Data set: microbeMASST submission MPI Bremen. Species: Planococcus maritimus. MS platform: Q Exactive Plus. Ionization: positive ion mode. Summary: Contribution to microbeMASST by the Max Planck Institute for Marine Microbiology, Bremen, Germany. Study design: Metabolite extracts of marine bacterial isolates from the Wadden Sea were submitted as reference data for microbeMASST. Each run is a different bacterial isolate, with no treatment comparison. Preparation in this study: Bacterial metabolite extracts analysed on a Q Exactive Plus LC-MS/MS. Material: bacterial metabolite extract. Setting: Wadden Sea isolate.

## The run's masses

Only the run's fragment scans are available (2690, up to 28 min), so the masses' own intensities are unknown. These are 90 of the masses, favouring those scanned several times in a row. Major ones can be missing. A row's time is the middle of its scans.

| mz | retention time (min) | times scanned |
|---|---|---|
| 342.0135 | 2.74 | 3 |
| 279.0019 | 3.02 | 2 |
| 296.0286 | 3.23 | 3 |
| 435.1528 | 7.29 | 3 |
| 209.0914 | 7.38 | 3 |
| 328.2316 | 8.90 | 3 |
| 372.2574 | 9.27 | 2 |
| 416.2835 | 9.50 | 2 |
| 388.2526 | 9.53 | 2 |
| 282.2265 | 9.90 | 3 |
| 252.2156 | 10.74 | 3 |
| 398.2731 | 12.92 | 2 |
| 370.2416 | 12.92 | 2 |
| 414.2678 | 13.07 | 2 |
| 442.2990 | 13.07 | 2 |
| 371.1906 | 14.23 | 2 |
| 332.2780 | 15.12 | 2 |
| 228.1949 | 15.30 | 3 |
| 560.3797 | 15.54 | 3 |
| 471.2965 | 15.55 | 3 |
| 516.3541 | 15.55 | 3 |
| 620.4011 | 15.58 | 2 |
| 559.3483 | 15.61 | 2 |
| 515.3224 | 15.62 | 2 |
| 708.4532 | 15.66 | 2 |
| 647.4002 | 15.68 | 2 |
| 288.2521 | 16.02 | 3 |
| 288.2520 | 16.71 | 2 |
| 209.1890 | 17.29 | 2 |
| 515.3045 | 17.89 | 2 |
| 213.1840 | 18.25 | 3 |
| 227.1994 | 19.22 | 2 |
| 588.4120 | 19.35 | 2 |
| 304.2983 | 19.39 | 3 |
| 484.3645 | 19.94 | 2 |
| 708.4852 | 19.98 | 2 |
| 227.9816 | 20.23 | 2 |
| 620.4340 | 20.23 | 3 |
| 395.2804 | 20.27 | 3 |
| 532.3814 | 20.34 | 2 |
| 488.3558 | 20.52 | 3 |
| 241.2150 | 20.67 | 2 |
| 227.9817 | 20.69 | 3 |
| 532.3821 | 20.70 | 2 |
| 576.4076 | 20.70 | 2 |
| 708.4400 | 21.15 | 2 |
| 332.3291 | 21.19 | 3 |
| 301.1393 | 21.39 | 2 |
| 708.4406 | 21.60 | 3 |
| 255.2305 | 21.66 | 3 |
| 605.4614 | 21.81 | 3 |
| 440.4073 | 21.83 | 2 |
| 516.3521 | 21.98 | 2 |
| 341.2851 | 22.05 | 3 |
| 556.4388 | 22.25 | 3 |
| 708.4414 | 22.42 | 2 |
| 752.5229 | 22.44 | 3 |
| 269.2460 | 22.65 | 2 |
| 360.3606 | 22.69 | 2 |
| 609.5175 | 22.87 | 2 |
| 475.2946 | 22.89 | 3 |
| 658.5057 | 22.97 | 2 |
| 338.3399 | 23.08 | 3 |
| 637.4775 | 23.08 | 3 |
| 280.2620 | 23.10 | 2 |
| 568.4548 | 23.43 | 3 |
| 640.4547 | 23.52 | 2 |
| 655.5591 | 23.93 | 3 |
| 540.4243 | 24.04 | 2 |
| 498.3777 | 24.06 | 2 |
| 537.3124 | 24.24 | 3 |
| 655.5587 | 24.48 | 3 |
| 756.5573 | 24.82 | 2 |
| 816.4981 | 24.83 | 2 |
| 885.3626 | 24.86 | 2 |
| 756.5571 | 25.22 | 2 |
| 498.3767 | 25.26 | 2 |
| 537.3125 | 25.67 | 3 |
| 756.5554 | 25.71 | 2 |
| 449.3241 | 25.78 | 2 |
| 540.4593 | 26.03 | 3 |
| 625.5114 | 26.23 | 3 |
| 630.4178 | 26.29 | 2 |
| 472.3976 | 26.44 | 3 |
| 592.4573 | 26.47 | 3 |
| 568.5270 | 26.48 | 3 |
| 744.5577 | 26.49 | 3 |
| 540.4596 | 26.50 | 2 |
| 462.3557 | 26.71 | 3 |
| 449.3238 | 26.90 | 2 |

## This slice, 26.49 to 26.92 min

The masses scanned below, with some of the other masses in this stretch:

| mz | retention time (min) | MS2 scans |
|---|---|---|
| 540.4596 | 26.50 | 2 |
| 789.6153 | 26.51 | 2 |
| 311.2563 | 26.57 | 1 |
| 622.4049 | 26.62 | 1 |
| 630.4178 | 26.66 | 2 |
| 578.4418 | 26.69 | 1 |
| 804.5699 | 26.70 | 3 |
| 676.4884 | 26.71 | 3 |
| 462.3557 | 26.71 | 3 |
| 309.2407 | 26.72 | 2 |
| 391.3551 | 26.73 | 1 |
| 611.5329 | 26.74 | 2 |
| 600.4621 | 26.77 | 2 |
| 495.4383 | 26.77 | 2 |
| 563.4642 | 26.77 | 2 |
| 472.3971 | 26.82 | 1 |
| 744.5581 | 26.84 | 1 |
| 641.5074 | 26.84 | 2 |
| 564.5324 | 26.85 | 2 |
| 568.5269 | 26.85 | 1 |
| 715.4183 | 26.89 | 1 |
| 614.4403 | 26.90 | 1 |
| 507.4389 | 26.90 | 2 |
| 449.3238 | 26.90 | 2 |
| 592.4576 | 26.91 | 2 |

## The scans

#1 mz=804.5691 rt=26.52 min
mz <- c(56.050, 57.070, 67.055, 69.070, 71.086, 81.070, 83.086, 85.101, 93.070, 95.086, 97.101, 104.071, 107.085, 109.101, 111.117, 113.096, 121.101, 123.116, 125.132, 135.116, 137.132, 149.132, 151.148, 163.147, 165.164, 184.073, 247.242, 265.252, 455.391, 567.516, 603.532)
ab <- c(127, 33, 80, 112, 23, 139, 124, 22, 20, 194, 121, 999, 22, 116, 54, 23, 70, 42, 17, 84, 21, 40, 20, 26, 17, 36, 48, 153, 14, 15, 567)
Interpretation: Ion C43H83NO10P+, likely [M+H]+ of C43H82NO10P; structure open. (p = 0.93). Class: Glycerophospholipids.
Peak assignments: 56.050: C3H6N+; 67.055: C5H7+; 69.070: C5H9+; 81.070: C6H9+; 83.086: C6H11+; 95.086: C7H11+; 97.101: C7H13+; 104.071: C4H10NO2+; 109.101: C8H13+; 111.117: C8H15+; 121.101: C9H13+; 123.116: C9H15+; 135.116: C10H15+; 247.242: C18H31+; 265.252: C18H33O+; 603.532: C39H71O4+

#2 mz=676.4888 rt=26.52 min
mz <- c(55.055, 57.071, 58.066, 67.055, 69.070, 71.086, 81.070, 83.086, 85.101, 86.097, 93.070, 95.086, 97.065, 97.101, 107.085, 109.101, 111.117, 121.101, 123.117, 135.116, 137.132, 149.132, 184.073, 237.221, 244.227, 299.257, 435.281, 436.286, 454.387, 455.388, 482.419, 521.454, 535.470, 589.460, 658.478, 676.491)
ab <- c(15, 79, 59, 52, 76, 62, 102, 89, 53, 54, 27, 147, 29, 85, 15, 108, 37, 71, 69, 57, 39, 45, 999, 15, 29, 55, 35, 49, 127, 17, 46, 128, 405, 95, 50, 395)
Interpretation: The ion is C36H71NO8P+. (p = 1.00). Class: Glycerophospholipids.
Peak assignments: 57.071: C4H9+; 58.066: C3H8N+; 67.055: C5H7+; 69.070: C5H9+; 71.086: C5H11+; 81.070: C6H9+; 83.086: C6H11+; 85.101: C6H13+; 86.097: C5H12N+; 95.086: C7H11+; 97.101: C7H13+; 109.101: C8H13+; 121.101: C9H13+; 123.117: C9H15+; 135.116: C10H15+; 149.132: C11H17+; 184.073: C5H15NO4P+; 299.257: C18H35O3+; 454.387: C27H52NO4+; 482.419: C29H56NO4+; 521.454: C33H61O4+; 535.470: C34H63O4+; 589.460: C33H66O6P+ loss of C3H5NO2; 658.478: C36H69NO7P+ loss of H2O; 676.491: C36H71NO8P+ (precursor)

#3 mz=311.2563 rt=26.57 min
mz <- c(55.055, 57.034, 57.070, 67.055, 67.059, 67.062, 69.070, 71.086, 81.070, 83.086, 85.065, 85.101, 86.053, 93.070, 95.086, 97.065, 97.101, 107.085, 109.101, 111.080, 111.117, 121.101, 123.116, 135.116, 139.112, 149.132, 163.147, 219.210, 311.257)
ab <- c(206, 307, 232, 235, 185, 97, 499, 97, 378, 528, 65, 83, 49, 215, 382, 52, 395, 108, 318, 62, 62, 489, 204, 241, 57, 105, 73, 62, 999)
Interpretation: The ion is C19H35O3+. (p = 1.00). Class: Glycerolipids. May be an in-source fragment.
Peak assignments: 55.055: C4H7+; 57.034: C3H5O+; 57.070: C4H9+; 67.055: C5H7+; 69.070: C5H9+; 71.086: C5H11+; 81.070: C6H9+; 83.086: C6H11+; 85.065: C5H9O+; 85.101: C6H13+; 93.070: C7H9+; 95.086: C7H11+; 97.065: C6H9O+; 97.101: C7H13+; 107.085: C8H11+; 109.101: C8H13+; 111.080: C7H11O+; 111.117: C8H15+; 121.101: C9H13+; 123.116: C9H15+; 135.116: C10H15+; 139.112: C9H15O+; 149.132: C11H17+; 163.147: C12H19+; 219.210: C16H27+ loss of C3H8O3; 311.257: C19H35O3+ (precursor)

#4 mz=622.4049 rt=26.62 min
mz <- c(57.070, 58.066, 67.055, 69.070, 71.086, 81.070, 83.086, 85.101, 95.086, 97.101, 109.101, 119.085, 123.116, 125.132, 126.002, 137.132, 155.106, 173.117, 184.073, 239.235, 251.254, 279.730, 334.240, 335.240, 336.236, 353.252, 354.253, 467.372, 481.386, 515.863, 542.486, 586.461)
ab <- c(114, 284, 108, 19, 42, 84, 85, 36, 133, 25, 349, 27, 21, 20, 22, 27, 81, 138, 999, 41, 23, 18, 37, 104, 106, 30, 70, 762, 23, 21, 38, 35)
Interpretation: Ion C31H61NO9P+, likely [M+H]+ of C31H60NO9P; structure open. (p = 0.96). Class: Glycerophospholipids.
Peak assignments: 57.070: C4H9+; 58.066: C3H8N+; 67.055: C5H7+; 71.086: C5H11+; 81.070: C6H9+; 83.086: C6H11+; 95.086: C7H11+; 109.101: C8H13+; 155.106: C9H15O2+; 173.117: C9H17O3+; 184.073: C5H15NO4P+; 336.236: C16H34NO6+; 467.372: C28H51O5+
Candidates for C31H60NO9P [M+H]+, with the chance of each: CCCCCCCCCCCCCCCC(=O)OCC(COP(=O)(O)OCCNC)OC(=O)CCCCCCCC=O (in silico) (0.22); other (0.78)

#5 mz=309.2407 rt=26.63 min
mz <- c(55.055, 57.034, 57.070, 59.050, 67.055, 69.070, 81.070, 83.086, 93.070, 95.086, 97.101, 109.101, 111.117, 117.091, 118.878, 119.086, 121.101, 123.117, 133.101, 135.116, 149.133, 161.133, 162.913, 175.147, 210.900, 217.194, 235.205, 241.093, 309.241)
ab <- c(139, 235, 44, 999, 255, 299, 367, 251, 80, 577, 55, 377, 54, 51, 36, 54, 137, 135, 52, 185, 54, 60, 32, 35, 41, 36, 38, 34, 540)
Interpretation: The ion is C19H33O3+. (p = 1.00).
Peak assignments: 55.055: C4H7+; 57.034: C3H5O+; 57.070: C4H9+; 59.050: C3H7O+; 67.055: C5H7+; 69.070: C5H9+; 81.070: C6H9+; 83.086: C6H11+; 93.070: C7H9+; 95.086: C7H11+; 97.101: C7H13+; 109.101: C8H13+; 111.117: C8H15+; 117.091: C6H13O2+; 119.086: C9H11+; 121.101: C9H13+; 123.117: C9H15+; 133.101: C10H13+; 135.116: C10H15+; 149.133: C11H17+; 161.133: C12H17+; 309.241: C19H33O3+ (precursor)

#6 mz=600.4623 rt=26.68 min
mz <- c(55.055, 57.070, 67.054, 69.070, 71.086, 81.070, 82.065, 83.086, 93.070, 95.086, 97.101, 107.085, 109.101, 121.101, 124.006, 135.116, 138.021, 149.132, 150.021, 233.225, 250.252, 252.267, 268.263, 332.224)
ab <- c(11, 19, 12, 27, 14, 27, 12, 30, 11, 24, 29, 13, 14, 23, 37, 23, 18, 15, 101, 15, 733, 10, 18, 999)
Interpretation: The ion is C34H66NO5S+. (p = 0.91). Class: Fatty Acyls.
Peak assignments: 150.021: C4H8NO3S+; 250.252: C17H32N+; 332.224: C17H34NO3S+
Candidates, with the chance of each: Flavocristamide A, CC(C)CCCCCCCCCC=CC(O)C(CS(=O)(=O)O)NC(=O)CC(O)CCCCCCCCCCCC(C)C as [M+H-H2O]+ (0.19); CCCCCCCC=CCCCCCCCC(=O)NC(CS(=O)(=O)O)C(O)C=CCCCCCCCCCCCC as [M+H]+ (0.05); other (0.76)

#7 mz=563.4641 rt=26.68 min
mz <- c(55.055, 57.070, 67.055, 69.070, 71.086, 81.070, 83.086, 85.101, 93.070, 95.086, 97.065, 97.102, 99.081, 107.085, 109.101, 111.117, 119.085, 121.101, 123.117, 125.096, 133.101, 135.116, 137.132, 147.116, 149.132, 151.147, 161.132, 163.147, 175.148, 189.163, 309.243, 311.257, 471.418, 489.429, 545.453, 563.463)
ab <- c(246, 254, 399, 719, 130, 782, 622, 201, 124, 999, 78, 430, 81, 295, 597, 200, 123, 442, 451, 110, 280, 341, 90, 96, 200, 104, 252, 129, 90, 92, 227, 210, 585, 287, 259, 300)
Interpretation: Best ion formula, uncertain: C35H63O5+. (p = 0.79).
Peak assignments: 55.055: C4H7+; 57.070: C4H9+; 67.055: C5H7+; 69.070: C5H9+; 71.086: C5H11+; 81.070: C6H9+; 83.086: C6H11+; 85.101: C6H13+; 93.070: C7H9+; 95.086: C7H11+; 97.065: C6H9O+; 97.102: C7H13+; 99.081: C6H11O+; 107.085: C8H11+; 109.101: C8H13+; 111.117: C8H15+; 119.085: C9H11+; 121.101: C9H13+; 123.117: C9H15+; 125.096: C8H13O+; 133.101: C10H13+; 135.116: C10H15+; 137.132: C10H17+; 147.116: C11H15+; 149.132: C11H17+; 151.147: C11H19+; 161.132: C12H17+; 163.147: C12H19+; 175.148: C13H19+; 189.163: C14H21+; 309.243: C19H33O3+; 311.257: C19H35O3+; 471.418: C32H55O2+ loss of C3H8O3; 489.429: C32H57O3+ loss of C3H6O2; 563.463: C35H63O5+ (precursor)

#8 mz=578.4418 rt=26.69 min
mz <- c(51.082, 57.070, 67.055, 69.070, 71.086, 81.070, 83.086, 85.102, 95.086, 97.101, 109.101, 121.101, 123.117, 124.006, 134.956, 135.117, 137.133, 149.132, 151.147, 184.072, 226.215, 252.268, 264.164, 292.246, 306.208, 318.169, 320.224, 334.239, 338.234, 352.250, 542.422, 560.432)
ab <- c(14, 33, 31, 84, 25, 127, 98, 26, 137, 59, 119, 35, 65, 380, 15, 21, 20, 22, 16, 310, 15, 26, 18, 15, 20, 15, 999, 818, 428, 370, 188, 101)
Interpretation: Neutral losses: H2O to 560.432, 2 H2O to 542.422. Low-mass fragments fit 123.117 C9H15+, 109.101 C8H13+, 97.101 C7H13+, 95.086 C7H11+, 83.086 C6H11+, 81.070 C6H9+, 69.070 C5H9+. Formula candidates: C31H64NO6S+, score 0.29.

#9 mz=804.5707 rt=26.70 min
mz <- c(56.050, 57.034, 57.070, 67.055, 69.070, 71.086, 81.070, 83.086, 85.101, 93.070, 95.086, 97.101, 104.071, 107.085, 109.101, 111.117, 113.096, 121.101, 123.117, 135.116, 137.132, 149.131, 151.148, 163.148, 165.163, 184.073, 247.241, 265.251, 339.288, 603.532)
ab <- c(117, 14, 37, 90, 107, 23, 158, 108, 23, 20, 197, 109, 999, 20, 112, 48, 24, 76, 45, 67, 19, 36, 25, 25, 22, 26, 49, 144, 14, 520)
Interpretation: Ion C43H83NO10P+, likely [M+H]+ of C43H82NO10P; structure open. (p = 0.93). Class: Glycerophospholipids.
Peak assignments: 56.050: C3H6N+; 67.055: C5H7+; 69.070: C5H9+; 81.070: C6H9+; 83.086: C6H11+; 95.086: C7H11+; 97.101: C7H13+; 104.071: C4H10NO2+; 109.101: C8H13+; 111.117: C8H15+; 121.101: C9H13+; 123.117: C9H15+; 135.116: C10H15+; 247.241: C18H31+; 265.251: C18H33O+; 603.532: C39H71O4+

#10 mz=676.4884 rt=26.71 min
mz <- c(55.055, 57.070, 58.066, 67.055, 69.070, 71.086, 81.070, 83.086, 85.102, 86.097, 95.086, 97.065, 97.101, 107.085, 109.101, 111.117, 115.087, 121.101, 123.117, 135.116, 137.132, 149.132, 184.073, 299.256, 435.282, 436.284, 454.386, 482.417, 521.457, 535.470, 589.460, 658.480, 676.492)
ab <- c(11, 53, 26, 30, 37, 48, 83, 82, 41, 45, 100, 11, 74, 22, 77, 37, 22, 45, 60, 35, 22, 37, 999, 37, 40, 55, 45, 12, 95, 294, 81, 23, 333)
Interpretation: The ion is C36H71NO8P+. (p = 1.00). Class: Glycerophospholipids.
Peak assignments: 57.070: C4H9+; 71.086: C5H11+; 81.070: C6H9+; 83.086: C6H11+; 85.102: C6H13+; 86.097: C5H12N+; 95.086: C7H11+; 97.101: C7H13+; 109.101: C8H13+; 121.101: C9H13+; 123.117: C9H15+; 184.073: C5H15NO4P+; 521.457: C33H61O4+; 535.470: C34H63O4+; 676.492: C36H71NO8P+ (precursor)

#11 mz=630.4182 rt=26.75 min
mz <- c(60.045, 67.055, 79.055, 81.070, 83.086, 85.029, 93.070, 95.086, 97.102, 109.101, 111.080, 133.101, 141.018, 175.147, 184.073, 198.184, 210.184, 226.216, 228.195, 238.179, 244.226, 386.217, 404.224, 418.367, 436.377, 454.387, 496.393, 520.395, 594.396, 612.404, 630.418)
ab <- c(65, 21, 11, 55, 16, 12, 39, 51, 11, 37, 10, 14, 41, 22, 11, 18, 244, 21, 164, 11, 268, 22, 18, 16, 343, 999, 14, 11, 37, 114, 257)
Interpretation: Best formula C33H59NO10 as [M+H]+; not identified further.
Peak assignments: 60.045: C2H6NO+; 81.070: C6H9+; 95.086: C7H11+; 141.018: C6H5O4+; 210.184: C13H24NO+; 228.195: C13H26NO2+; 244.226: C14H30NO2+; 436.377: C27H50NO3+; 454.387: C27H52NO4+; 630.418: C33H60NO10+ (precursor)

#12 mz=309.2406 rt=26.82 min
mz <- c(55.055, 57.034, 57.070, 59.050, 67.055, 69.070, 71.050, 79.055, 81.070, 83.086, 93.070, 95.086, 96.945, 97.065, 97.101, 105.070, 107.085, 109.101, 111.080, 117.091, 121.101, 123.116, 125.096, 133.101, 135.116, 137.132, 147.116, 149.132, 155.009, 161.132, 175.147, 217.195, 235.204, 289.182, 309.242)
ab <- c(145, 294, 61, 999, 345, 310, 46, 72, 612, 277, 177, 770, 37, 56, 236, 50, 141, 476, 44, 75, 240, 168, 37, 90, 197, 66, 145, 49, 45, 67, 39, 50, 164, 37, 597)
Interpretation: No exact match. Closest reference: MG 18:1 ([M+H-H2O]+ 339.2894), shifted by -30.0470 (-C2H6). Ion formula C19H33O3+. The link is tentative.
Peak assignments: 55.055: C4H7+; 57.034: C3H5O+; 57.070: C4H9+; 67.055: C5H7+; 69.070: C5H9+; 71.050: C4H7O+; 79.055: C6H7+; 81.070: C6H9+; 83.086: C6H11+; 93.070: C7H9+; 95.086: C7H11+; 97.065: C6H9O+; 97.101: C7H13+; 105.070: C8H9+; 107.085: C8H11+; 109.101: C8H13+; 111.080: C7H11O+; 121.101: C9H13+; 123.116: C9H15+; 125.096: C8H13O+; 133.101: C10H13+; 135.116: C10H15+; 137.132: C10H17+; 147.116: C11H15+; 149.132: C11H17+; 217.195: C16H25+ loss of C3H8O3; 309.242: C19H33O3+ (precursor)

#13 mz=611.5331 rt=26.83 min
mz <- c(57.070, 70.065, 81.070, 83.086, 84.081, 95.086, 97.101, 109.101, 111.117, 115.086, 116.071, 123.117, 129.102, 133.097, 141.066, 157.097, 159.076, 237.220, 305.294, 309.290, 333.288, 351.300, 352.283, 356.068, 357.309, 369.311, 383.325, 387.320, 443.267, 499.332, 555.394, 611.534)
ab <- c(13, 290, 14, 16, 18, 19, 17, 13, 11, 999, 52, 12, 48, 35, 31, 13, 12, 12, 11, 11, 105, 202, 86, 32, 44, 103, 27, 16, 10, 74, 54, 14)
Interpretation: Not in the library, but it fragments like a known compound (CCCCCCCCCCCCCCC(=O)OC(CCCCCCC)CCCCCCC(=O)NC(CCCN)C(=O)O) offset by +14.0157 = +CH2. Formula C36H70N2O5, [M+H]+. Treat the relationship as a lead only.
Peak assignments: 70.065: C4H8N+; 84.081: C5H10N+; 115.086: C5H11N2O+; 116.071: C5H10NO2+; 129.102: C6H13N2O+; 133.097: C5H13N2O2+; 141.066: C6H9N2O2+; 157.097: C7H13N2O2+; 159.076: C6H11N2O3+; 237.220: C16H29O+; 351.300: C21H39N2O2+; 352.283: C21H38NO3+; 369.311: C21H41N2O3+; 611.534: C36H71N2O5+ (precursor)

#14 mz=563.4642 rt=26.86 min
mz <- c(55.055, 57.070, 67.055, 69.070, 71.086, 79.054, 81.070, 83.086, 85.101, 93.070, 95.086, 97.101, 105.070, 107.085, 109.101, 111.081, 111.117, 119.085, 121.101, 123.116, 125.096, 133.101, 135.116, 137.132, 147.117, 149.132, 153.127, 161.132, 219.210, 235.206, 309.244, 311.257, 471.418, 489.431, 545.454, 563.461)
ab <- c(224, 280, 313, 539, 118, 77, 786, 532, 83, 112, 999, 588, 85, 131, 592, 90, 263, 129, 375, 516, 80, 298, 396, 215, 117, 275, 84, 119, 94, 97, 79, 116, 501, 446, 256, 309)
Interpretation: Best ion formula, uncertain: C35H63O5+. (p = 0.79).
Peak assignments: 55.055: C4H7+; 57.070: C4H9+; 67.055: C5H7+; 69.070: C5H9+; 71.086: C5H11+; 79.054: C6H7+; 81.070: C6H9+; 83.086: C6H11+; 85.101: C6H13+; 93.070: C7H9+; 95.086: C7H11+; 97.101: C7H13+; 105.070: C8H9+; 107.085: C8H11+; 109.101: C8H13+; 111.081: C7H11O+; 111.117: C8H15+; 119.085: C9H11+; 121.101: C9H13+; 123.116: C9H15+; 125.096: C8H13O+; 133.101: C10H13+; 135.116: C10H15+; 137.132: C10H17+; 147.117: C11H15+; 149.132: C11H17+; 153.127: C10H17O+; 161.132: C12H17+; 219.210: C16H27+; 235.206: C16H27O+; 311.257: C19H35O3+; 471.418: C32H55O2+ loss of C3H8O3; 489.431: C32H57O3+ loss of C3H6O2; 545.454: C35H61O4+ loss of H2O; 563.461: C35H63O5+ (precursor)

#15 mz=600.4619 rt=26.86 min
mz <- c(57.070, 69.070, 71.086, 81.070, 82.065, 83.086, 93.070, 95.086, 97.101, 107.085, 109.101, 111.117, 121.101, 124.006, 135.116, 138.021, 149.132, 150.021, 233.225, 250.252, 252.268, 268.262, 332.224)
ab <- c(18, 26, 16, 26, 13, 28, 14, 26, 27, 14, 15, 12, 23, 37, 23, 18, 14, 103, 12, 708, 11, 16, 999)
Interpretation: The ion is C34H66NO5S+. (p = 0.91). Class: Fatty Acyls.
Peak assignments: 150.021: C4H8NO3S+; 250.252: C17H32N+; 332.224: C17H34NO3S+
Candidates, with the chance of each: Flavocristamide A, CC(C)CCCCCCCCCC=CC(O)C(CS(=O)(=O)O)NC(=O)CC(O)CCCCCCCCCCCC(C)C as [M+H-H2O]+ (0.19); CCCCCCCC=CCCCCCCCC(=O)NC(CS(=O)(=O)O)C(O)C=CCCCCCCCCCCCC as [M+H]+ (0.05); other (0.76)

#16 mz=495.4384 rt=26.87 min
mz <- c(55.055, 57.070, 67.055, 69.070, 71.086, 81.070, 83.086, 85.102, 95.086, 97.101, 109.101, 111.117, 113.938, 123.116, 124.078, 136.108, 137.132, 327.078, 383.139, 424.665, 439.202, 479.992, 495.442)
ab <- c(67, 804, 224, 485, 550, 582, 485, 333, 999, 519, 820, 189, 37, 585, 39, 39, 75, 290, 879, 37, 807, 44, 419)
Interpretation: The ion is C31H59O4+. May be an in-source fragment. (p = 0.93).
Peak assignments: 55.055: C4H7+; 57.070: C4H9+; 67.055: C5H7+; 69.070: C5H9+; 71.086: C5H11+; 81.070: C6H9+; 83.086: C6H11+; 85.102: C6H13+; 95.086: C7H11+; 97.101: C7H13+; 109.101: C8H13+; 111.117: C8H15+; 123.116: C9H15+; 137.132: C10H17+; 495.442: C31H59O4+ (precursor)

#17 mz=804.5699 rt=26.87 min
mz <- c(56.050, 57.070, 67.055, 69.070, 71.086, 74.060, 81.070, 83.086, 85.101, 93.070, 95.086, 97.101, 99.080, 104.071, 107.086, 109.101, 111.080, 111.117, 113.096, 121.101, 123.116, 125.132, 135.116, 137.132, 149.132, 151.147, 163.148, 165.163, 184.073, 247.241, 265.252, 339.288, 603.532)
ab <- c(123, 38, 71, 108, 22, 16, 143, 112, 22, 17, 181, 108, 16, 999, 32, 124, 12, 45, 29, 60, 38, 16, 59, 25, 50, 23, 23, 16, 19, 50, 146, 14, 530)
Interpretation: Ion C43H83NO10P+, likely [M+H]+ of C43H82NO10P; structure open. (p = 0.93). Class: Glycerophospholipids.
Peak assignments: 56.050: C3H6N+; 67.055: C5H7+; 69.070: C5H9+; 81.070: C6H9+; 83.086: C6H11+; 95.086: C7H11+; 97.101: C7H13+; 104.071: C4H10NO2+; 109.101: C8H13+; 111.117: C8H15+; 121.101: C9H13+; 135.116: C10H15+; 149.132: C11H17+; 247.241: C18H31+; 265.252: C18H33O+; 603.532: C39H71O4+

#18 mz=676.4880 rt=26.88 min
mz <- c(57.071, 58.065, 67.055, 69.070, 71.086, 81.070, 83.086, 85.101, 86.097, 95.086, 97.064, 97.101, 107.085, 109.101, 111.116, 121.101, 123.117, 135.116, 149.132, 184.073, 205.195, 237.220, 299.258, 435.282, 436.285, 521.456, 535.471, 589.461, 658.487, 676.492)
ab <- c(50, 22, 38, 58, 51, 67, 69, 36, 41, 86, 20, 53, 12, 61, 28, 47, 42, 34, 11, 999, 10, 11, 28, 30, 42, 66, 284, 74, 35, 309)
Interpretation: The ion is C36H71NO8P+. (p = 1.00). Class: Glycerophospholipids.
Peak assignments: 57.071: C4H9+; 69.070: C5H9+; 71.086: C5H11+; 81.070: C6H9+; 83.086: C6H11+; 86.097: C5H12N+; 95.086: C7H11+; 97.101: C7H13+; 109.101: C8H13+; 121.101: C9H13+; 123.117: C9H15+; 184.073: C5H15NO4P+; 521.456: C33H61O4+; 535.471: C34H63O4+; 676.492: C36H71NO8P+ (precursor)

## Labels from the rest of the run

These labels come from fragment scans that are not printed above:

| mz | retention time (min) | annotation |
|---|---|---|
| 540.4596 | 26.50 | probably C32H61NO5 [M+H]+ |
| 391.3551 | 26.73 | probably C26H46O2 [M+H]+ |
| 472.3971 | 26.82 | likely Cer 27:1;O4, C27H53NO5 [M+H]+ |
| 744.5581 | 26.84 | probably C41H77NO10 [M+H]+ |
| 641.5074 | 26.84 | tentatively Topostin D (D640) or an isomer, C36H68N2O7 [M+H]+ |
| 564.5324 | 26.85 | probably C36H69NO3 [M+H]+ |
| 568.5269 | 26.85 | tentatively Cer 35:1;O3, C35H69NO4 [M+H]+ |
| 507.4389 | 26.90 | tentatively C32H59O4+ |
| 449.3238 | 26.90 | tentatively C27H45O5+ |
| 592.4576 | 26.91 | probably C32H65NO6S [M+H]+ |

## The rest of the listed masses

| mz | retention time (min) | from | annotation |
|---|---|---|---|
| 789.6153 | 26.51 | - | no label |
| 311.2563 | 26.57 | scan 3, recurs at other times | C19H35O3+ (perhaps background, or a peak's tail) |
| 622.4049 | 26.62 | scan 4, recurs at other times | probably C31H60NO9P [M+H]+ (perhaps background, or a peak's tail) |
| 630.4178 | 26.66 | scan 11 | probably C33H59NO10 [M+H]+ |
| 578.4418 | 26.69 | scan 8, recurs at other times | no label (perhaps background, or a peak's tail) |
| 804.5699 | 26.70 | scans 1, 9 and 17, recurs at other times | probably C43H82NO10P [M+H]+ (perhaps background, or a peak's tail) |
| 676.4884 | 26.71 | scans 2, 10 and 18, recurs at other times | C36H71NO8P+ (perhaps background, or a peak's tail) |
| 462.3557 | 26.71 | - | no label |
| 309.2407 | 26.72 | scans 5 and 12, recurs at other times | C19H33O3+ (perhaps background, or a peak's tail) |
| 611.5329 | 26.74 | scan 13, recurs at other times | probably C36H70N2O5 [M+H]+ (perhaps background, or a peak's tail) |
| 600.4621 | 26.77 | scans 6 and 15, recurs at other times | C34H66NO5S+ (perhaps background, or a peak's tail) |
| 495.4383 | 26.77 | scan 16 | probably C31H59O4+ |
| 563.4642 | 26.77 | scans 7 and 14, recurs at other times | tentatively C35H63O5+ (perhaps background, or a peak's tail) |
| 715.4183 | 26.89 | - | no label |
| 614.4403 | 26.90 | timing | probably [M+Na]+ of the molecule that gives 592.4576 (C32H65NO6S) |

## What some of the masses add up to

- At 26.91 min, 2 masses probably come from one molecule, C32H65NO6S: 592.4576 [M+H]+ and 614.4403 [M+Na]+.